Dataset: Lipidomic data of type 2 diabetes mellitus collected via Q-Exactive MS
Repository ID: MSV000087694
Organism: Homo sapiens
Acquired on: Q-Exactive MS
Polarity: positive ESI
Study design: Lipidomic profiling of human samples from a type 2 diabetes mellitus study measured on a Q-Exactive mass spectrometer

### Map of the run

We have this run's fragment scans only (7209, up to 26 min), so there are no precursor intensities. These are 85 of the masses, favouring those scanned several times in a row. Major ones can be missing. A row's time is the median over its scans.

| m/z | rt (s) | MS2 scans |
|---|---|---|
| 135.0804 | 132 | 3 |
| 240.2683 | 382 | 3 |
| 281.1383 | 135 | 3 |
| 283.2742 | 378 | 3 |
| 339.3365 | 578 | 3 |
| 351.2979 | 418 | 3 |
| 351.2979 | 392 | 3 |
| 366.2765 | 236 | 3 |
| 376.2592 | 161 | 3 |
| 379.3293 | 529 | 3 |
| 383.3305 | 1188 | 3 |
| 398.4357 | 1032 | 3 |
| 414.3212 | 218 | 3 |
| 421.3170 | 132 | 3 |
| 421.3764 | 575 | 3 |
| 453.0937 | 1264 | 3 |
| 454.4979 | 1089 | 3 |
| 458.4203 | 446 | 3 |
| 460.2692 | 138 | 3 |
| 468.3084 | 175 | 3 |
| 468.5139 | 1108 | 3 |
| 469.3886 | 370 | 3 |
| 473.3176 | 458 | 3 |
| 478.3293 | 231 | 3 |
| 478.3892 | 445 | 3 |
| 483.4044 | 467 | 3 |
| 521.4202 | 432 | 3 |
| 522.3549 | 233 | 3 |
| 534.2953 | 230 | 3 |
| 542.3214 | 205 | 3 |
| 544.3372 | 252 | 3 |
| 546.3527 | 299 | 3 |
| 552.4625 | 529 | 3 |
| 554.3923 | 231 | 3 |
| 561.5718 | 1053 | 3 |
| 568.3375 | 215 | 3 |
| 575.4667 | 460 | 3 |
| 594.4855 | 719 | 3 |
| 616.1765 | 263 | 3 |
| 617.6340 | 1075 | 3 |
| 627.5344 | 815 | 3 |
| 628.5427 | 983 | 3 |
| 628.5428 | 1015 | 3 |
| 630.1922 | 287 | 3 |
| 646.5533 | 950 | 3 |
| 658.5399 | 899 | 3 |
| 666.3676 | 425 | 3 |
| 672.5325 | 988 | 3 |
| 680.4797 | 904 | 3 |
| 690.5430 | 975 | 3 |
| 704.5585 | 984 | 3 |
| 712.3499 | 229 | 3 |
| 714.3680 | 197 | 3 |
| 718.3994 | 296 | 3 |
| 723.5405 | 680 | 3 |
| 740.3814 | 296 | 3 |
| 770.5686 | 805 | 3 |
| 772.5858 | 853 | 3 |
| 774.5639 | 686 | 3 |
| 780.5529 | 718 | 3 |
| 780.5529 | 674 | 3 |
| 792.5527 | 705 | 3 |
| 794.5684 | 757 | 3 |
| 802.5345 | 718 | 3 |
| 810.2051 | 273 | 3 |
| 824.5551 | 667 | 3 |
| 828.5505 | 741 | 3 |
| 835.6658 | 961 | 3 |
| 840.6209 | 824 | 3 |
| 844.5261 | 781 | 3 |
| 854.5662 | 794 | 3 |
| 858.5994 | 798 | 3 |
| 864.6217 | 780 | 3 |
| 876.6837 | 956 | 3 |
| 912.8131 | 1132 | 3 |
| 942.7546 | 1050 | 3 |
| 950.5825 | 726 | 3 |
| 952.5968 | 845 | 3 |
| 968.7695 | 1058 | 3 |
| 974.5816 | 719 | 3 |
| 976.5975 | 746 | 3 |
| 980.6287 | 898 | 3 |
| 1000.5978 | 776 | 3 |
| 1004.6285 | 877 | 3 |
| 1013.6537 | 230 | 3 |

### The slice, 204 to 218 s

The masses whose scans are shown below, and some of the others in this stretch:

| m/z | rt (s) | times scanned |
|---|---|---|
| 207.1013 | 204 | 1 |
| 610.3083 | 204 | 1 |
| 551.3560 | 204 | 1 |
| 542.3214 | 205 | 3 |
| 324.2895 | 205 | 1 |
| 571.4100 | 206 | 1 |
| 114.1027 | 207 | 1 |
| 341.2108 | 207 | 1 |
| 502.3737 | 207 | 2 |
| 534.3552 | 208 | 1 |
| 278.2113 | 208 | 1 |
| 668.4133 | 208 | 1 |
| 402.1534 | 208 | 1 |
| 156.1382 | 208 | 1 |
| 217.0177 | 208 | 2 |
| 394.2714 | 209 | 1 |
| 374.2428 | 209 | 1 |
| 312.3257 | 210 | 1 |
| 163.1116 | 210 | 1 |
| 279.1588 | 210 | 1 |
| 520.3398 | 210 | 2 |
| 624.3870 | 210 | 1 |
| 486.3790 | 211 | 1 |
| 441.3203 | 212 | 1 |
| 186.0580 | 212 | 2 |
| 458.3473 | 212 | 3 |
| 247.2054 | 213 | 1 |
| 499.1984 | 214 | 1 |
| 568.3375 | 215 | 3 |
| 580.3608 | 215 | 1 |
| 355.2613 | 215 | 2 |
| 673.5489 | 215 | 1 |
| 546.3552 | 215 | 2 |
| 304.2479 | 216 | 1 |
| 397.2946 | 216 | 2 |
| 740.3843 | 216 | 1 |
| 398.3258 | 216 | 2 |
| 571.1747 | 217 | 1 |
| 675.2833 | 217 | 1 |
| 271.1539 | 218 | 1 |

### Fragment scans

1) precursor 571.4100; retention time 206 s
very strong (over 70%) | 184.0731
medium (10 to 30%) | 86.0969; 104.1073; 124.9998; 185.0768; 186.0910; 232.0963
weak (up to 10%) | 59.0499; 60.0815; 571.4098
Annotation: Low-mass fragments fit 104.1073 C5H14NO+, 86.0969 C5H12N+. Often a marker: 104.1073 (choline); isomers are possible. No confident formula. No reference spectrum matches.

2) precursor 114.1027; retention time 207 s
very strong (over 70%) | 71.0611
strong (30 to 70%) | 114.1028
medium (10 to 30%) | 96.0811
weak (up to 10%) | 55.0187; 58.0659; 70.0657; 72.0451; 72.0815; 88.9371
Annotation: Ion C5H12N3+, likely [M+H]+ of C5H11N3; structure open.
Peak formulas, by exact mass:
- 71.0611 C3H7N2+ (loss of C2H5N)
- 72.0815 C4H10N+ (loss of CH2N2)
- 114.1028 C5H12N3+ precursor

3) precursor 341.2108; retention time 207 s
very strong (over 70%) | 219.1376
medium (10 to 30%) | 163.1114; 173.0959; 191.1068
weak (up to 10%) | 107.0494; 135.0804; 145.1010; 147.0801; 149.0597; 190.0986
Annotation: Ion C22H29O3+, likely [M+H]+ of C22H28O3; structure open.
Peak formulas, by exact mass:
- 107.0494 C7H7O+
- 135.0804 C9H11O+
- 145.1010 C11H13+
- 149.0597 C9H9O2+
- 163.1114 C11H15O+
- 173.0959 C12H13O+
- 191.1068 C12H15O2+
- 219.1376 C14H19O2+

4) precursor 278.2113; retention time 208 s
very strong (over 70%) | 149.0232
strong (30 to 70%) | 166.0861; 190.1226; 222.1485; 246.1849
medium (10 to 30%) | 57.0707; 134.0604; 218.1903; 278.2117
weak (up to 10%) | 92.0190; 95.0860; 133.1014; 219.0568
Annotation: Ion C17H28NO2+, likely [M+H]+ of C17H27NO2; structure open.

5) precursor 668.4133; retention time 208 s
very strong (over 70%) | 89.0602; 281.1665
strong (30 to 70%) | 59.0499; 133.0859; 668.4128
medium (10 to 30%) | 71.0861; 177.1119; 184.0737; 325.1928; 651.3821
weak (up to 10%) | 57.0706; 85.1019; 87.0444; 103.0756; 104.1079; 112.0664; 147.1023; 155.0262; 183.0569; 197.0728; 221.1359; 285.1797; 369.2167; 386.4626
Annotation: Ranked ion formulas (unconfirmed): C32H63NO11P+ 0.62. Top candidate: [M+H]+ of C32H62NO11P. Under C32H63NO11P+: fragments: 325.1928 C18H30O3P+, 184.0737 C5H15NO4P+, 177.1119 C8H17O4+, 147.1023 C7H15O3+, 133.0859 C6H13O3+, 103.0756 C5H11O2+, 89.0602 C4H9O2+, 87.0444 C4H7O2+, 85.1019 C6H13+, 71.0861 C5H11+, 59.0499 C3H7O+, 57.0706 C4H9+. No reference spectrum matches.

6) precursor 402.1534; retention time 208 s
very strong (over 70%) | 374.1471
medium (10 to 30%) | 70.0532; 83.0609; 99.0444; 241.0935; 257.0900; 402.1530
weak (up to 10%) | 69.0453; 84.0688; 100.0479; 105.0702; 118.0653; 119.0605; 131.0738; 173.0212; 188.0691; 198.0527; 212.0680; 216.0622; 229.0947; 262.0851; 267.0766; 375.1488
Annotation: Low-mass fragments fit 105.0702 C8H9+, 99.0444 C5H7O2+, 83.0609 C4H7N2+. Ranked ion formulas (unconfirmed): C15H22ClN9NaO+ 0.38. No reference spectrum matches.

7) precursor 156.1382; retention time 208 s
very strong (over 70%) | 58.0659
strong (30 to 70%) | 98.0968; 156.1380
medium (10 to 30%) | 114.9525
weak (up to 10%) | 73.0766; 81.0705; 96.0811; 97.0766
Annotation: [M+H]+ of C9H17NO; best candidate, uncertain: Triacetonamine, CC1(C)CC(=O)CC(C)(C)N1.
Peak formulas, by exact mass:
- 58.0659 C3H8N+ (loss of C6H10O)
- 96.0811 C6H10N+ (loss of C3H8O)
- 98.0968 C6H12N+ (loss of C3H6O)
- 156.1380 C9H18NO+ precursor
Candidates for C9H17NO [M+H]+, with the chance of each:
- Triacetonamine, CC1(C)CC(=O)CC(C)(C)N1 (66%)
- not listed (34%)

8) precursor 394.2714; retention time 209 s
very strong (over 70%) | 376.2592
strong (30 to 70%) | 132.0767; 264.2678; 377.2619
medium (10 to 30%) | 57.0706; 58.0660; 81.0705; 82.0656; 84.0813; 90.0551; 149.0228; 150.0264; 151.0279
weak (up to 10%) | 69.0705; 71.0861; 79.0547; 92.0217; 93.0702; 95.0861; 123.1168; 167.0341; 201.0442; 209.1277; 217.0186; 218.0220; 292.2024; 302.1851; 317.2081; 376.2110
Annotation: Best ion formula, uncertain: C19H41NO5P+.

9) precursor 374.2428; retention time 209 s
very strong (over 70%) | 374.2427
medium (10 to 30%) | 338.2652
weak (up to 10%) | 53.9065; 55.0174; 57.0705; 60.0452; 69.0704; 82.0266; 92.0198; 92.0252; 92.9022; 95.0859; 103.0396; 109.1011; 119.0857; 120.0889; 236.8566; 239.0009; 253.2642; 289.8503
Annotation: Best ion formula, uncertain: C21H32N3O3+. This scan alone may not settle the call.

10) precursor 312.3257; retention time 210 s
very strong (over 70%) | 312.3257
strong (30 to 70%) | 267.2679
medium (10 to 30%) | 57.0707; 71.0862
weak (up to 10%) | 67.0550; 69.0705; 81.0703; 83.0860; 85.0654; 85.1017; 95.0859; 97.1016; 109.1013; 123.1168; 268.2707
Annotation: Composition C20H42NO+; not identified further.
Peak formulas, by exact mass:
- 57.0707 C4H9+
- 67.0550 C5H7+
- 69.0705 C5H9+
- 71.0862 C5H11+
- 81.0703 C6H9+
- 83.0860 C6H11+
- 85.0654 C5H9O+
- 85.1017 C6H13+
- 95.0859 C7H11+
- 97.1016 C7H13+
- 109.1013 C8H13+
- 123.1168 C9H15+
- 312.3257 C20H42NO+ precursor

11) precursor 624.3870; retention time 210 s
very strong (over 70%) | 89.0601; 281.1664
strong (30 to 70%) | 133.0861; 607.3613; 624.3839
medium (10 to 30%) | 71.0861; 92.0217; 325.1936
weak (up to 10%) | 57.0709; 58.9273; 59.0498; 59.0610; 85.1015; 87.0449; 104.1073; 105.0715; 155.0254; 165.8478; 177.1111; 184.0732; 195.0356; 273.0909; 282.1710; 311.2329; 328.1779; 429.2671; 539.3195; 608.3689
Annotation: Low-mass fragments fit 133.0861 C6H13O3+, 104.1073 C5H14NO+, 89.0601 C4H9O2+, 85.1015 C6H13+, 71.0861 C5H11+, 59.0610 C2H7N2+, 59.0498 C3H7O+. Often a marker: 133.0861 (polyethylene glycol unit), 89.0601 (polyethylene glycol unit); isomers are possible. No confident formula. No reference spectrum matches.

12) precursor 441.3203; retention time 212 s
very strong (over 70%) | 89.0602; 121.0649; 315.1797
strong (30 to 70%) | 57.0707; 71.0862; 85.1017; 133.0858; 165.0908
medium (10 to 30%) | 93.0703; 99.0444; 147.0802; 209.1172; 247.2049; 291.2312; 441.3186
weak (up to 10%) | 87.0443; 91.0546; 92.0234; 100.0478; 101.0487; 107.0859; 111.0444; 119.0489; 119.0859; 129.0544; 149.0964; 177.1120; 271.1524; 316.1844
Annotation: [M+H]+ of C25H44O6; a weak lead is CCCCCCC(C)(C)c1ccc(OCCOCCOCCOCCOCCO)cc1 or something close to it. Class: Benzene and substituted derivatives.
Peak formulas, by exact mass:
- 57.0707 C4H9+
- 71.0862 C5H11+
- 85.1017 C6H13+
- 87.0443 C4H7O2+
- 91.0546 C7H7+
- 93.0703 C7H9+
- 99.0444 C5H7O2+
- 111.0444 C6H7O2+
- 121.0649 C8H9O+
- 129.0544 C6H9O3+
- 147.0802 C10H11O+
- 149.0964 C10H13O+
- 165.0908 C10H13O2+
- 209.1172 C12H17O3+
- 441.3186 C25H45O6+ precursor
Candidates for C25H44O6 [M+H]+, with the chance of each:
- CCCCCCC(C)(C)c1ccc(OCCOCCOCCOCCOCCO)cc1 (19%)
- CCCCCCCCCc1ccc(OCCOCCOCCOCCOCCO)cc1 (13%)
- not listed (68%)

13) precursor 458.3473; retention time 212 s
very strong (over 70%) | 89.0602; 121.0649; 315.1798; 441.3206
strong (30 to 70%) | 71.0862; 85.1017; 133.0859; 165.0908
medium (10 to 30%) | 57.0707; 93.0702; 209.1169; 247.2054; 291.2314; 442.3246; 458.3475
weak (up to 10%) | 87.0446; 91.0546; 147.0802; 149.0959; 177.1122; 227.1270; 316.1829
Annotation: Comes out with scan 12, and together they fit one molecule, C25H44O6, as [M+H]+ there and [M+NH4]+ here. The ion is then C25H48NO6+.
Peak formulas, by exact mass:
- 57.0707 C4H9+
- 71.0862 C5H11+
- 85.1017 C6H13+
- 87.0446 C4H7O2+
- 91.0546 C7H7+
- 93.0702 C7H9+
- 121.0649 C8H9O+
- 147.0802 C10H11O+
- 165.0908 C10H13O2+
- 209.1169 C12H17O3+
- 247.2054 C17H27O+
- 458.3475 C25H48NO6+ precursor

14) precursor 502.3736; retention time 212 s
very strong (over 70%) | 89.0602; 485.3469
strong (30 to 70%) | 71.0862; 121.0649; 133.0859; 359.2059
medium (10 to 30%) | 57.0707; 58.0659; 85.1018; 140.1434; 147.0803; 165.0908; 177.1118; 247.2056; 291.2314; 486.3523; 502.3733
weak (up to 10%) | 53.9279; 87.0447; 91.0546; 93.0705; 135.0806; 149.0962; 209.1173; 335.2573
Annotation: Composition C27H52NO7+; not identified further.
Peak formulas, by exact mass:
- 57.0707 C4H9+
- 71.0862 C5H11+
- 85.1018 C6H13+
- 87.0447 C4H7O2+
- 93.0705 C7H9+
- 121.0649 C8H9O+
- 135.0806 C9H11O+
- 147.0803 C10H11O+
- 149.0962 C10H13O+
- 165.0908 C10H13O2+
- 209.1173 C12H17O3+
- 247.2056 C17H27O+
- 502.3733 C27H52NO7+ precursor

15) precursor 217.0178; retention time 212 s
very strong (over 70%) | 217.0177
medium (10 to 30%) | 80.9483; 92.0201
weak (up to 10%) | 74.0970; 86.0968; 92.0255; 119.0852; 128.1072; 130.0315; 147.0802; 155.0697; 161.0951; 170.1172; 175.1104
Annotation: No confident formula. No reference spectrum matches.

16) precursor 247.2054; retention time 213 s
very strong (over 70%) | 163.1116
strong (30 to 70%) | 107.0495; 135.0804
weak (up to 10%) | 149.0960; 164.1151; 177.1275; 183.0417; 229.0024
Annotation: Best ion formula, uncertain: C17H27O+.
Peak formulas, by exact mass:
- 107.0495 C7H7O+
- 135.0804 C9H11O+
- 149.0960 C10H13O+ (loss of C7H14)
- 163.1116 C11H15O+ (loss of C6H12)
- 177.1275 C12H17O+ (loss of C5H10)

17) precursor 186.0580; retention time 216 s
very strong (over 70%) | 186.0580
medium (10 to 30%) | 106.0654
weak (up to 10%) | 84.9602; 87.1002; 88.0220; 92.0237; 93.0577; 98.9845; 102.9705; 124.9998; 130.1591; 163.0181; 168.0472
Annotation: Best ion formula, uncertain: C8H12NO2S+. The call may need more than this one scan.
Peak formulas, by exact mass:
- 88.0220 C3H6NS+ (loss of C5H6O2)
- 93.0577 C6H7N+•
- 106.0654 C7H8N+ (loss of CH4O2S)
- 186.0580 C8H12NO2S+ precursor

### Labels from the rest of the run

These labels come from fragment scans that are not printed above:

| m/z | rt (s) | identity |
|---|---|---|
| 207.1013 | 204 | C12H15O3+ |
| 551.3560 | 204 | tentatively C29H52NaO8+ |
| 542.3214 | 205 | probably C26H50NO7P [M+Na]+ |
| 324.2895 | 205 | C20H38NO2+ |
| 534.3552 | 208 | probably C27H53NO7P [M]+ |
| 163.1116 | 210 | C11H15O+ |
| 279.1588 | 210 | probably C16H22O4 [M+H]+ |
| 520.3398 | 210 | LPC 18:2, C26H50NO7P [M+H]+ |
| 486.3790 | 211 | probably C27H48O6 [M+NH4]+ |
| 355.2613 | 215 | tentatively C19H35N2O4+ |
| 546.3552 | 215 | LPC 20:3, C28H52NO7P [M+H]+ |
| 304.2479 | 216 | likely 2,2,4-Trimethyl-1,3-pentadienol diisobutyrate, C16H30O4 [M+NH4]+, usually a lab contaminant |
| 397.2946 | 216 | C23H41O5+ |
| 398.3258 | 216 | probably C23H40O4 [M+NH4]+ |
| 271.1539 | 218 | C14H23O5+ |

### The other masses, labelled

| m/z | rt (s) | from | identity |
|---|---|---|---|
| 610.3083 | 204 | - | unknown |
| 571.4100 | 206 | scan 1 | unknown |
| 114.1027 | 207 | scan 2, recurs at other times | probably C5H11N3 [M+H]+ (perhaps background, or a peak's tail) |
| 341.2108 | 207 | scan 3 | probably C22H28O3 [M+H]+ |
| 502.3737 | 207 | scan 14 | C27H52NO7+, in a PEG-type series, so probably a contaminant |
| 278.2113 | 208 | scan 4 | probably C17H27NO2 [M+H]+ |
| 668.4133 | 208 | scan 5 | unknown |
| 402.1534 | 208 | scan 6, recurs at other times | unknown (perhaps background, or a peak's tail) |
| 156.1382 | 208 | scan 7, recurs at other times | tentatively Triacetonamine, C9H17NO [M+H]+, usually a lab contaminant (perhaps background, or a peak's tail) |
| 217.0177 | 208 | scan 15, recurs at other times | unknown (perhaps background, or a peak's tail) |
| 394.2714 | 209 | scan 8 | tentatively C19H41NO5P+ |
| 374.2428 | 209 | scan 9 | tentatively C21H32N3O3+ |
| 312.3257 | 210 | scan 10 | C20H42NO+ |
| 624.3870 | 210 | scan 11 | unknown |
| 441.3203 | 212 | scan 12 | tentatively CCCCCCC(C)(C)c1ccc(OCCOCCOCCOCCOCCO)cc1 or an isomer, C25H44O6 [M+H]+, usually a lab contaminant |
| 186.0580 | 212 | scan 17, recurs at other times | tentatively C8H12NO2S+ (perhaps background, or a peak's tail) |
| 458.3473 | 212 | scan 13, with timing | probably [M+NH4]+ of the molecule that gives 441.3203 (tentatively CCCCCCC(C)(C)c1ccc(OCCOCCOCCOCCOCCO)cc1 or an isomer), usually a lab contaminant |
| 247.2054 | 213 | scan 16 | tentatively C17H27O+ |
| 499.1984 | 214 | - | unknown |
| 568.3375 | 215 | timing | probably [M+Na]+ of the molecule that gives 546.3552 (LPC 20:3) |
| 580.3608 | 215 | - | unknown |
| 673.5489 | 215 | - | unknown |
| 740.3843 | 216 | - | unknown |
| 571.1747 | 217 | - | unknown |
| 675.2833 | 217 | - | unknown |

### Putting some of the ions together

- At 212 s, 2 masses probably come from one molecule, tentatively CCCCCCC(C)(C)c1ccc(OCCOCCOCCOCCOCCO)cc1 or an isomer (C25H44O6), usually a lab contaminant: 441.3203 [M+H]+ and 458.3473 [M+NH4]+.
- At 215 s, 2 masses probably come from one molecule, LPC 20:3 (C28H52NO7P): 546.3552 [M+H]+ and 568.3375 [M+Na]+.